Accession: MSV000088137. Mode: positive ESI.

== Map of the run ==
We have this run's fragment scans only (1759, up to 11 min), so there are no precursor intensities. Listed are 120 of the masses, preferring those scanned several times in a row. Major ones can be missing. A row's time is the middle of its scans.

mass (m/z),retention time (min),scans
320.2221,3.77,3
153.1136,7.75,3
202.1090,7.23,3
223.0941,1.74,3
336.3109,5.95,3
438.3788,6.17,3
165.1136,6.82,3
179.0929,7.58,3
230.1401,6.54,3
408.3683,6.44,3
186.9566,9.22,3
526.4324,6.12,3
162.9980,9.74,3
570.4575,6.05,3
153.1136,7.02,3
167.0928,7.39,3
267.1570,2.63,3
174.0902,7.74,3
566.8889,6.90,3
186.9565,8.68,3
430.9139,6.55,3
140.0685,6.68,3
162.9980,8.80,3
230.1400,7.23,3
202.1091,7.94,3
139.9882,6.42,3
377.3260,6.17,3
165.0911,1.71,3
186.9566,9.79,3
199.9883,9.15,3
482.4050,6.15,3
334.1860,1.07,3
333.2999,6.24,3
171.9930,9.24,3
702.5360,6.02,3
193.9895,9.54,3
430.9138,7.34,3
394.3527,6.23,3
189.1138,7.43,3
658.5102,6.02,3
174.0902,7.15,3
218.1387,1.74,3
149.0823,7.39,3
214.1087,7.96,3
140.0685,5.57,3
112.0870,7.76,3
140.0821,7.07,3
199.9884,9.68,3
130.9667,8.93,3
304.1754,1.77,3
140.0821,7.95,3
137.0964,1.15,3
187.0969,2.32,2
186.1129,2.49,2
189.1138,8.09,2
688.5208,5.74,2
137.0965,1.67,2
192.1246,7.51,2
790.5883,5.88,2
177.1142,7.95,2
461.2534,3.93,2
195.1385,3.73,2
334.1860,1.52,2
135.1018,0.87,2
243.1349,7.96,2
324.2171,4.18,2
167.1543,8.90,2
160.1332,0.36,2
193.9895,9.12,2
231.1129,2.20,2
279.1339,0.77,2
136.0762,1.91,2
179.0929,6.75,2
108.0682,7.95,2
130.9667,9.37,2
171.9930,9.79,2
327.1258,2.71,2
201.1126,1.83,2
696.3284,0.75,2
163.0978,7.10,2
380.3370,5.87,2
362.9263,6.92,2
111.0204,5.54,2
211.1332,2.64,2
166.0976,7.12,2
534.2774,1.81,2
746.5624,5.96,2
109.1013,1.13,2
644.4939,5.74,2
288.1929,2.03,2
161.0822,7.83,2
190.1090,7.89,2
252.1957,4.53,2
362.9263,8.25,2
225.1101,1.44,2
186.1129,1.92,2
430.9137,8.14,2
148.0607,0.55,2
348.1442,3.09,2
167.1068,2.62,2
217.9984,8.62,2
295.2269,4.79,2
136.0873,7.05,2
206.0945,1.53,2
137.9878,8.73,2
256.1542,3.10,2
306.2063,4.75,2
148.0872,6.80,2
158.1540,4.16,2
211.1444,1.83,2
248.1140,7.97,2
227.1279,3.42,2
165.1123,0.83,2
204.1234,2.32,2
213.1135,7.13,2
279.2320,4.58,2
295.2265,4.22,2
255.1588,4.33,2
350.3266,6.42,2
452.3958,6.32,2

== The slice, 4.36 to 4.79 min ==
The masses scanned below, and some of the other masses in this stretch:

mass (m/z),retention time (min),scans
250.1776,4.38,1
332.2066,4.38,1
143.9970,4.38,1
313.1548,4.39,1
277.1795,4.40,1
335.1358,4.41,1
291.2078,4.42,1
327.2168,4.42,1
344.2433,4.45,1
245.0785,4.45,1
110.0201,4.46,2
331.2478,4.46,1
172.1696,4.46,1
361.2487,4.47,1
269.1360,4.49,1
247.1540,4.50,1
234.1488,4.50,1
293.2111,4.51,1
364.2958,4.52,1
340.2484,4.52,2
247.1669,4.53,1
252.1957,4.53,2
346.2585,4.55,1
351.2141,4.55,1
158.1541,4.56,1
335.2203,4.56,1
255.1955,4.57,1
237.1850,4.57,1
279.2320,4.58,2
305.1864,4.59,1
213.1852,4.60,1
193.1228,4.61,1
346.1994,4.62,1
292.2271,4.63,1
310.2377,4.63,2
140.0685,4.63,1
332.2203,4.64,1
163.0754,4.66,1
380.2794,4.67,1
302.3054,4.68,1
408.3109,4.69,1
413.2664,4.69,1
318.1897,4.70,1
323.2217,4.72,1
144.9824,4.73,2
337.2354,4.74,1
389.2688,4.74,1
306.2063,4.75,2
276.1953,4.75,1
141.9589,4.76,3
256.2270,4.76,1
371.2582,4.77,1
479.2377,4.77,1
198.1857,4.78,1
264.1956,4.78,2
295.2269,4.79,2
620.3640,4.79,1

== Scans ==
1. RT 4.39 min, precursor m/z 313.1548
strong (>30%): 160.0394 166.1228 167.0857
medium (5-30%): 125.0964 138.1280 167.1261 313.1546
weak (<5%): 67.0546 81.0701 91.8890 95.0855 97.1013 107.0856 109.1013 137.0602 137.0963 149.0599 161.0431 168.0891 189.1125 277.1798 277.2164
Ion C18H21N2O3+, likely [M+H]+ of C18H20N2O3; structure open. Likely class: Isoindoles and derivatives.
Fragment ions:
m/z 97.1013 C7H13+
m/z 125.0964 C8H13O+
m/z 137.0602 C8H9O2+
m/z 138.1280 C9H16N+
m/z 160.0394 C9H6NO2+
m/z 166.1228 C10H16NO+
m/z 167.0857 C13H11+
m/z 313.1546 C18H21N2O3+ (precursor)

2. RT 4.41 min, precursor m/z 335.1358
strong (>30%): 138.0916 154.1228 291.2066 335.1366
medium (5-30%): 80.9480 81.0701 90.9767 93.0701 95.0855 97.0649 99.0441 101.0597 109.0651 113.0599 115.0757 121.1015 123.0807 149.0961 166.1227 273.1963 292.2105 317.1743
Comes out with scan 1, and the two masses fit one molecule, C18H20N2O3, as [M+H]+ there and [M+Na]+ here. The ion is then C18H20N2NaO3+.
Fragment ions:
m/z 81.0701 C6H9+
m/z 93.0701 C7H9+
m/z 95.0855 C7H11+
m/z 97.0649 C6H9O+
m/z 99.0441 C5H7O2+
m/z 101.0597 C5H9O2+
m/z 109.0651 C7H9O+
m/z 113.0599 C6H9O2+
m/z 115.0757 C6H11O2+
m/z 121.1015 C9H13+
m/z 123.0807 C8H11O+
m/z 138.0916 C8H12NO+
m/z 149.0961 C10H13O+
m/z 154.1228 C9H16NO+
m/z 166.1227 C10H16NO+
m/z 335.1366 C18H20N2NaO3+ (precursor)

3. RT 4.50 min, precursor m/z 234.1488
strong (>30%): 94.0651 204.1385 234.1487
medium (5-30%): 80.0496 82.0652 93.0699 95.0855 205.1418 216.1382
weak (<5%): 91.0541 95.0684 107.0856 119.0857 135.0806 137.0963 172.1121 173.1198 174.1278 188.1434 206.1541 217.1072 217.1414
The ion is C14H20NO2+.
Fragment ions:
m/z 80.0496 C5H6N+
m/z 82.0652 C5H8N+
m/z 91.0541 C7H7+
m/z 93.0699 C7H9+
m/z 94.0651 C6H8N+
m/z 95.0855 C7H11+
m/z 107.0856 C8H11+
m/z 119.0857 C9H11+
m/z 135.0806 C9H11O+
m/z 137.0963 C9H13O+
m/z 172.1121 C12H14N+
m/z 174.1278 C12H16N+
m/z 188.1434 C13H18N+
m/z 204.1385 C13H18NO+
m/z 206.1541 C13H20NO+
m/z 216.1382 C14H18NO+
m/z 234.1487 C14H20NO2+ (precursor)

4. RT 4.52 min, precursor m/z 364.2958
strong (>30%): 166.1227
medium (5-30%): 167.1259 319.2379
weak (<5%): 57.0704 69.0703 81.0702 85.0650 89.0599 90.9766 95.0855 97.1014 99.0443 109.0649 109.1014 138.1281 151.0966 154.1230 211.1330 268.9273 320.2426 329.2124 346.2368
Neutral losses: C2H7N to 319.2379. By mass alone: 166.1227 C10H16NO+. Formula candidates: C21H38N3O2+, score 0.42.

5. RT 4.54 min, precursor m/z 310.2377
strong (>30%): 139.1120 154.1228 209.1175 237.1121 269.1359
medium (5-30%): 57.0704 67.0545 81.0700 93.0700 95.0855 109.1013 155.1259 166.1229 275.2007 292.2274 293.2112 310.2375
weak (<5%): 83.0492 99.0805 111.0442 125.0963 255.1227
The ion is C18H32NO3+.
Fragment ions:
m/z 57.0704 C4H9+
m/z 67.0545 C5H7+
m/z 81.0700 C6H9+
m/z 83.0492 C5H7O+
m/z 93.0700 C7H9+
m/z 95.0855 C7H11+
m/z 99.0805 C6H11O+
m/z 109.1013 C8H13+
m/z 111.0442 C6H7O2+
m/z 125.0963 C8H13O+
m/z 139.1120 C9H15O+
m/z 154.1228 C9H16NO+
m/z 166.1229 C10H16NO+
m/z 209.1175 C12H17O3+
m/z 275.2007 C18H27O2+
m/z 292.2274 C18H30NO2+
m/z 293.2112 C18H29O3+
m/z 310.2375 C18H32NO3+ (precursor)

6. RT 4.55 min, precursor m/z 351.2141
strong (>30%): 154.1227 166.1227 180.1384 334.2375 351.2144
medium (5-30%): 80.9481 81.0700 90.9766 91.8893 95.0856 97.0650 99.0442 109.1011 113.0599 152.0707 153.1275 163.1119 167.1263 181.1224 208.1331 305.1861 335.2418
Best ion formula, uncertain: C18H32NaO5+. This scan alone may not settle the call. Some main peaks are unassigned, so the spectrum may be mixed.

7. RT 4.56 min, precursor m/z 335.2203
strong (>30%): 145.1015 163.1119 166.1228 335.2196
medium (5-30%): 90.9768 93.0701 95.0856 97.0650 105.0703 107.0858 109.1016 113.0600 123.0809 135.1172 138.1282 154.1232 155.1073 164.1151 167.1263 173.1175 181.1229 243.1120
By mass alone: 173.1175 C9H17O3+, 163.1119 C11H15O+, 155.1073 C9H15O2+, 154.1232 C9H16NO+, 145.1015 C11H13+, 138.1282 C9H16N+, 135.1172 C10H15+, 123.0809 C8H11O+, 113.0600 C6H9O2+, 109.1016 C8H13+, 107.0858 C8H11+, 105.0703 C8H9+, 97.0650 C6H9O+, 95.0856 C7H11+, 93.0701 C7H9+.

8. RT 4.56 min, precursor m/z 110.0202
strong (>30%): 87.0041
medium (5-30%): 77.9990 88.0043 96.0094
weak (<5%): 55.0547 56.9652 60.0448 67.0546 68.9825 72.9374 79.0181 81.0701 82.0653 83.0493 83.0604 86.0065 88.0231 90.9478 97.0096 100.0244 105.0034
Likely inorganic or metal-containing ion. This scan alone may not settle the call.

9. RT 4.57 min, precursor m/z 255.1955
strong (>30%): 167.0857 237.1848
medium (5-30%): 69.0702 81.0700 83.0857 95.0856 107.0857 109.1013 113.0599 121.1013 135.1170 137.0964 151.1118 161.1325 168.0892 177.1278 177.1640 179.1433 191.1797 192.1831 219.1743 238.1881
Ion C15H27O3+, likely [M+H]+ of C15H26O3; structure open.
Fragment ions:
m/z 69.0702 C5H9+
m/z 81.0700 C6H9+
m/z 83.0857 C6H11+
m/z 95.0856 C7H11+
m/z 107.0857 C8H11+
m/z 109.1013 C8H13+
m/z 113.0599 C6H9O2+
m/z 121.1013 C9H13+
m/z 135.1170 C10H15+
m/z 137.0964 C9H13O+
m/z 151.1118 C10H15O+
m/z 161.1325 C12H17+
m/z 177.1278 C12H17O+
m/z 177.1640 C13H21+
m/z 179.1433 C12H19O+
m/z 191.1797 C14H23+
m/z 219.1743 C15H23O+
m/z 237.1848 C15H25O2+

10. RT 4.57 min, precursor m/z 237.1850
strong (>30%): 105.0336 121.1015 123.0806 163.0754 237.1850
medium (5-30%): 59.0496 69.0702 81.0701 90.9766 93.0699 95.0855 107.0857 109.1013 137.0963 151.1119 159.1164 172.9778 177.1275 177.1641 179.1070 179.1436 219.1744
Comes out with scan 9, and together they fit one molecule, C15H26O3, as [M+H]+ there and [M+H-H2O]+ here. So this ion is probably C15H25O2+.
Fragment ions:
m/z 59.0496 C3H7O+
m/z 69.0702 C5H9+
m/z 81.0701 C6H9+
m/z 93.0699 C7H9+
m/z 95.0855 C7H11+
m/z 105.0336 C7H5O+
m/z 107.0857 C8H11+
m/z 109.1013 C8H13+
m/z 121.1015 C9H13+
m/z 123.0806 C8H11O+
m/z 137.0963 C9H13O+
m/z 151.1119 C10H15O+
m/z 159.1164 C12H15+
m/z 177.1275 C12H17O+
m/z 177.1641 C13H21+
m/z 179.1070 C11H15O2+
m/z 179.1436 C12H19O+
m/z 219.1744 C15H23O+
m/z 237.1850 C15H25O2+ (precursor)

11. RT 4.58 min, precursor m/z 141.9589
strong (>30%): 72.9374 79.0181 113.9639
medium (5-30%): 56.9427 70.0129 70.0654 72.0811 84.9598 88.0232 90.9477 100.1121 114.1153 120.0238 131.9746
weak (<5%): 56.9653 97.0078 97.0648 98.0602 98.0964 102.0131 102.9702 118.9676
Probably not a sample metabolite as such: iron adduct ion, FeC3H4NO2+.

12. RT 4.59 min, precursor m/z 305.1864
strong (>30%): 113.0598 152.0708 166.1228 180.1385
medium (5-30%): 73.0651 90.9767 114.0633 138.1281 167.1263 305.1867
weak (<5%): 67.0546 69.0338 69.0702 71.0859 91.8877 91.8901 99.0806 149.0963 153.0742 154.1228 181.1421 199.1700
By mass alone: 166.1228 C10H16NO+, 152.0708 C8H10NO2+, 138.1281 C9H16N+, 113.0598 C6H9O2+, 73.0651 C4H9O+. Formula candidates: C17H25N2O3+, score 0.33.

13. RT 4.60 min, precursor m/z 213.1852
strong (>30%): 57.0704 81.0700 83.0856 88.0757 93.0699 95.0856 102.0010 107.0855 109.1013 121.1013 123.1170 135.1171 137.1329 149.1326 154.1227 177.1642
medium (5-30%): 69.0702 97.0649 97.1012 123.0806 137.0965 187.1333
Neutral losses: 2 H2O to 177.1642. By mass alone: 154.1227 C9H16NO+, 137.1329 C10H17+, 123.1170 C9H15+, 109.1013 C8H13+, 97.1012 C7H13+, 97.0649 C6H9O+, 95.0856 C7H11+, 83.0856 C6H11+, 81.0700 C6H9+, 69.0702 C5H9+, 57.0704 C4H9+.

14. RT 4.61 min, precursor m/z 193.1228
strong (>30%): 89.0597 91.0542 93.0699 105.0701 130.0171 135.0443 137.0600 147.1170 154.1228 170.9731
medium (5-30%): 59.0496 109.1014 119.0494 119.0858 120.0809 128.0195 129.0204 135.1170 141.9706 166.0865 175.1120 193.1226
Neutral losses: H2O to 175.1120, CH2O2 to 147.1170, C4H8 to 137.0600. By mass alone: 147.1170 C11H15+, 137.0600 C8H9O2+, 135.1170 C10H15+, 120.0809 C8H10N+, 119.0858 C9H11+, 109.1014 C8H13+, 105.0701 C8H9+, 93.0699 C7H9+, 91.0542 C7H7+, 89.0597 C4H9O2+, 59.0496 C3H7O+. Commonly read as 91.0542 (benzyl or tropylium), 89.0597 (polyethylene glycol unit), though other structures fit.

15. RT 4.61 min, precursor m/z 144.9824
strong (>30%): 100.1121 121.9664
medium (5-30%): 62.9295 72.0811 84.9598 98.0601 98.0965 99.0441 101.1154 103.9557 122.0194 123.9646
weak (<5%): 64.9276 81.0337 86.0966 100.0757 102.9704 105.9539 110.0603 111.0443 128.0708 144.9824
Likely inorganic or metal-containing ion. This scan alone may not settle the call.

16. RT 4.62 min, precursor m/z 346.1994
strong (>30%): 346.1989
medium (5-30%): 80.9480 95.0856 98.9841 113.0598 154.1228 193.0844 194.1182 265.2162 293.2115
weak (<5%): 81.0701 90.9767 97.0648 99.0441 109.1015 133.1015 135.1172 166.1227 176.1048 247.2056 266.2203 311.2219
Best ion formula, uncertain: C18H29NNaO4+. This ion alone may not settle the call.
Fragment ions:
m/z 81.0701 C6H9+
m/z 95.0856 C7H11+
m/z 97.0648 C6H9O+
m/z 99.0441 C5H7O2+
m/z 109.1015 C8H13+
m/z 113.0598 C6H9O2+
m/z 133.1015 C10H13+
m/z 135.1172 C10H15+
m/z 154.1228 C9H16NO+
m/z 166.1227 C10H16NO+
m/z 176.1048 C9H15NNaO+
m/z 193.0844 C9H14NaO3+
m/z 194.1182 C11H16NO2+
m/z 247.2056 C17H27O+
m/z 265.2162 C17H29O2+
m/z 293.2115 C18H29O3+
m/z 346.1989 C18H29NNaO4+ (precursor)

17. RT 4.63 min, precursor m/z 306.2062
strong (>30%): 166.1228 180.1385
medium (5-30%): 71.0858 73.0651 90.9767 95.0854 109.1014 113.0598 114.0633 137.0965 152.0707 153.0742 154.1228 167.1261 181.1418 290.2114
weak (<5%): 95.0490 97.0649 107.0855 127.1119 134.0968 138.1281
The ion is C18H28NO3+.
Fragment ions:
m/z 71.0858 C5H11+
m/z 73.0651 C4H9O+
m/z 95.0490 C6H7O+
m/z 95.0854 C7H11+
m/z 97.0649 C6H9O+
m/z 107.0855 C8H11+
m/z 109.1014 C8H13+
m/z 113.0598 C6H9O2+
m/z 137.0965 C9H13O+
m/z 138.1281 C9H16N+
m/z 152.0707 C8H10NO2+
m/z 154.1228 C9H16NO+
m/z 166.1228 C10H16NO+
m/z 180.1385 C11H18NO+

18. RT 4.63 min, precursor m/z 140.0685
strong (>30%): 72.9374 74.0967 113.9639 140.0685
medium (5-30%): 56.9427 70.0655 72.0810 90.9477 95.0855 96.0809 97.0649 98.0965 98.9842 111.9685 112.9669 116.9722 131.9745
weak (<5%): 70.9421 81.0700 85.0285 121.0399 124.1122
Best ion formula, uncertain: C5H11NNaO2+. This spectrum alone may not be enough to confirm it. Some main peaks are unassigned, so the spectrum may be mixed.

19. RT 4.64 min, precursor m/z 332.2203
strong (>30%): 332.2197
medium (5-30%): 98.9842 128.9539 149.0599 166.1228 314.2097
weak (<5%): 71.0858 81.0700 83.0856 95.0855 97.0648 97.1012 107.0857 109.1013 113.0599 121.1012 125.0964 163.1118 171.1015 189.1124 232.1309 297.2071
Best ion formula, uncertain: C18H31NNaO3+. This ion alone may not settle the call.
Fragment ions:
m/z 71.0858 C5H11+
m/z 81.0700 C6H9+
m/z 83.0856 C6H11+
m/z 95.0855 C7H11+
m/z 97.0648 C6H9O+
m/z 97.1012 C7H13+
m/z 107.0857 C8H11+
m/z 109.1013 C8H13+
m/z 113.0599 C6H9O2+
m/z 121.1012 C9H13+
m/z 125.0964 C8H13O+
m/z 149.0599 C9H9O2+
m/z 163.1118 C11H15O+
m/z 166.1228 C10H16NO+
m/z 171.1015 C9H15O3+
m/z 232.1309 C12H19NNaO2+
m/z 314.2097 C18H29NNaO2+
m/z 332.2197 C18H31NNaO3+ (precursor)

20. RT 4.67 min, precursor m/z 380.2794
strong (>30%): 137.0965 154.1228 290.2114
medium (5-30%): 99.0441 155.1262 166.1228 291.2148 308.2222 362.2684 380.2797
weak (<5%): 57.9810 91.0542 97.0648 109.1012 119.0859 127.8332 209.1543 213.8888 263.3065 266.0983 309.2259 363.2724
Ion C22H38NO4+, likely [M+H]+ of C22H37NO4; structure open.
Fragment ions:
m/z 99.0441 C5H7O2+
m/z 137.0965 C9H13O+
m/z 154.1228 C9H16NO+
m/z 166.1228 C10H16NO+
m/z 290.2114 C18H28NO2+
m/z 308.2222 C18H30NO3+
m/z 362.2684 C22H36NO3+
m/z 380.2797 C22H38NO4+ (precursor)

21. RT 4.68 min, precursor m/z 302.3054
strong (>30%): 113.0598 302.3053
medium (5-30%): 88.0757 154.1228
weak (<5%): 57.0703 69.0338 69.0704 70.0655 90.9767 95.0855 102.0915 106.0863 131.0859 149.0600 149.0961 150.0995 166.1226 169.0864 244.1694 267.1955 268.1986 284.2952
The ion is C18H40NO2+.

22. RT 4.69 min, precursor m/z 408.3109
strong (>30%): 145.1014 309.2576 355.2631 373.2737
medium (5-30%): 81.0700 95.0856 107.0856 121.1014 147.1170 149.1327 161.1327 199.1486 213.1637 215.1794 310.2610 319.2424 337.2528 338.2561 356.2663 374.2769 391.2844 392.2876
Formula C24H38O4, ion [M+NH4]+. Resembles 12-Ketolithocholic acid (CC(CCC(=O)O)C1CCC2C3CCC4CC(O)CCC4(C)C3CC(=O)C12C) but not peak for peak; possibly an isomer.
Fragment ions:
m/z 81.0700 C6H9+
m/z 95.0856 C7H11+
m/z 107.0856 C8H11+
m/z 121.1014 C9H13+
m/z 145.1014 C11H13+
m/z 147.1170 C11H15+
m/z 149.1327 C11H17+
m/z 161.1327 C12H17+
m/z 199.1486 C15H19+
m/z 213.1637 C16H21+
m/z 215.1794 C16H23+
m/z 309.2576 C23H33+
m/z 337.2528 C24H33O+
m/z 355.2631 C24H35O2+
m/z 373.2737 C24H37O3+
m/z 391.2844 C24H39O4+

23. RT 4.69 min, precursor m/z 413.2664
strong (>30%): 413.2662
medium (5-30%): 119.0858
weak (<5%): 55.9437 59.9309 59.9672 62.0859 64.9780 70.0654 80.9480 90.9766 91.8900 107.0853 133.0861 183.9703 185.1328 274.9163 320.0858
Appears at about the same time as scan 22, and the two masses fit one molecule, C24H38O4, as [M+NH4]+ there and [M+Na]+ here. From this scan alone: By mass alone: 133.0861 C6H13O3+, 119.0858 C9H11+, 107.0853 C8H11+, 70.0654 C4H8N+. Commonly read as 70.0654 (proline immonium), though other structures fit.

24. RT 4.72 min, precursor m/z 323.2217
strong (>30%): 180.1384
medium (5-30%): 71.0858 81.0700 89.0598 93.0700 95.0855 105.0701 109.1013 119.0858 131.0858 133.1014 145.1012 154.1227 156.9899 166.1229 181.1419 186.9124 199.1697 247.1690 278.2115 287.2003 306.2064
Best ion formula, uncertain: C19H31O4+. Some main peaks are unassigned, so the spectrum may be mixed.

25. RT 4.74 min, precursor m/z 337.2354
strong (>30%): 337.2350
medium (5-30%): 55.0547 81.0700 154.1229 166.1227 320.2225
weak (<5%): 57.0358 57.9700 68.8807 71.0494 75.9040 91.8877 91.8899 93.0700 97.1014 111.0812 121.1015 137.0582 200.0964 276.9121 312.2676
Best ion formula, uncertain: C18H34NaO4+. This scan alone may not settle the call.

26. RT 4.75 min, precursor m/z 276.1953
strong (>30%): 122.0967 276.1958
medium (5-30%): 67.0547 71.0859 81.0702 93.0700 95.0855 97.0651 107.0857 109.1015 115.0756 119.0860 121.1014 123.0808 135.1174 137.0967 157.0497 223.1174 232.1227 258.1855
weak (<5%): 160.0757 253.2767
The ion is C17H26NO2+.
Fragment ions:
m/z 67.0547 C5H7+
m/z 71.0859 C5H11+
m/z 81.0702 C6H9+
m/z 93.0700 C7H9+
m/z 95.0855 C7H11+
m/z 97.0651 C6H9O+
m/z 107.0857 C8H11+
m/z 109.1015 C8H13+
m/z 115.0756 C6H11O2+
m/z 119.0860 C9H11+
m/z 121.1014 C9H13+
m/z 122.0967 C8H12N+
m/z 123.0808 C8H11O+
m/z 135.1174 C10H15+
m/z 137.0967 C9H13O+
m/z 160.0757 C10H10NO+
m/z 258.1855 C17H24NO+
m/z 276.1958 C17H26NO2+ (precursor)

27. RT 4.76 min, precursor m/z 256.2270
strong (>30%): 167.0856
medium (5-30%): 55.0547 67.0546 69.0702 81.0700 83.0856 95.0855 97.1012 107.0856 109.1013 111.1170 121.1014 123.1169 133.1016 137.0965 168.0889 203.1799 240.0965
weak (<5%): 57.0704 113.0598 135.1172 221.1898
Best ion formula, uncertain: C15H30NO2+. This ion alone may not settle the call. Some main peaks are unassigned, so the spectrum may be mixed.

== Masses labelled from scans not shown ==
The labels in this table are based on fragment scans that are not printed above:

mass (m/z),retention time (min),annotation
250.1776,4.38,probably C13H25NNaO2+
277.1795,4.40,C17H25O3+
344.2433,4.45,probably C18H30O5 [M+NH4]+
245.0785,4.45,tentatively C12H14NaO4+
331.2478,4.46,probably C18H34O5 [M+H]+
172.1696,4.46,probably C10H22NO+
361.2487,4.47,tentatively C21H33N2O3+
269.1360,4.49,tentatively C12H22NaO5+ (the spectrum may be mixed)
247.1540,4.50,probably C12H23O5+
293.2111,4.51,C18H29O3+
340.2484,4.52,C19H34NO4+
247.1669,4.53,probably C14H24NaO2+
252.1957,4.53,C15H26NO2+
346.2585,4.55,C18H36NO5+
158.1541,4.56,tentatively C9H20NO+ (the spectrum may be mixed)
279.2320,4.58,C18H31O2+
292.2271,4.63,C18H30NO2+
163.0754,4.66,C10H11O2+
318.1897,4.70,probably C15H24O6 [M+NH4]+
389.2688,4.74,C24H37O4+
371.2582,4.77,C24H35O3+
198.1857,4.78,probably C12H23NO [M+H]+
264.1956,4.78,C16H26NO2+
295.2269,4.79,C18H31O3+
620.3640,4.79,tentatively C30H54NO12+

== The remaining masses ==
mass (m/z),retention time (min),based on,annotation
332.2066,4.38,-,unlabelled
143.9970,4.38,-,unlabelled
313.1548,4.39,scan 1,probably C18H20N2O3 [M+H]+
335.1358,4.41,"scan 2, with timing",probably [M+Na]+ of the molecule that gives 313.1548 (C18H20N2O3)
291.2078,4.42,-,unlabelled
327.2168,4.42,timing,probably [M+H]+ of the molecule that gives 344.2433 (C18H30O5)
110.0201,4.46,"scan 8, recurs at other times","probably an inorganic or metal-containing ion (perhaps background, or a peak's tail)"
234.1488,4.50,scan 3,C14H20NO2+
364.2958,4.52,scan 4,unlabelled
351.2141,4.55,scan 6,tentatively C18H32NaO5+ (the spectrum may be mixed)
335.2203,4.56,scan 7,unlabelled
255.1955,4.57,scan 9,probably C15H26O3 [M+H]+
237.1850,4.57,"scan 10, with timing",probably [M+H-H2O]+ of the molecule that gives 255.1955 (C15H26O3)
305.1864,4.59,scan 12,unlabelled
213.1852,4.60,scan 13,unlabelled
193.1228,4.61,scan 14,unlabelled
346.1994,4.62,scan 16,tentatively C18H29NNaO4+
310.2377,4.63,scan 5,C18H32NO3+
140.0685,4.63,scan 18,tentatively C5H11NNaO2+ (the spectrum may be mixed)
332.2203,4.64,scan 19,tentatively C18H31NNaO3+
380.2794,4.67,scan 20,probably C22H37NO4 [M+H]+
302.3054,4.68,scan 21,probably C18H40NO2+
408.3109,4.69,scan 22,"tentatively 12-Ketolithocholic acid or an isomer, C24H38O4 [M+NH4]+"
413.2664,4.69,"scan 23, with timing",probably [M+Na]+ of the molecule that gives 408.3109 (tentatively 12-Ketolithocholic acid or an isomer)
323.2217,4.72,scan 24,tentatively C19H31O4+ (the spectrum may be mixed)
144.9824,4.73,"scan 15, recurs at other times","probably an inorganic or metal-containing ion (perhaps background, or a peak's tail)"
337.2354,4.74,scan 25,tentatively C18H34NaO4+
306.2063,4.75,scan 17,C18H28NO3+
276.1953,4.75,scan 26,C17H26NO2+
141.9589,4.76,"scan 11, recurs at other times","probably an iron adduct ion (perhaps background, or a peak's tail)"
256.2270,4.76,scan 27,tentatively C15H30NO2+ (the spectrum may be mixed)
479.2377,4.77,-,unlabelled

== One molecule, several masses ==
- At 4.39 min, 2 masses probably come from one molecule, C18H20N2O3: 313.1548 [M+H]+ and 335.1358 [M+Na]+.
- At 4.45 min, 2 masses probably come from one molecule, C18H30O5: 344.2433 [M+NH4]+ and 327.2168 [M+H]+.
- At 4.57 min, 2 masses probably come from one molecule, C15H26O3: 255.1955 [M+H]+ and 237.1850 [M+H-H2O]+.
- At 4.69 min, 2 masses probably come from one molecule, tentatively 12-Ketolithocholic acid or an isomer (C24H38O4): 408.3109 [M+NH4]+ and 413.2664 [M+Na]+.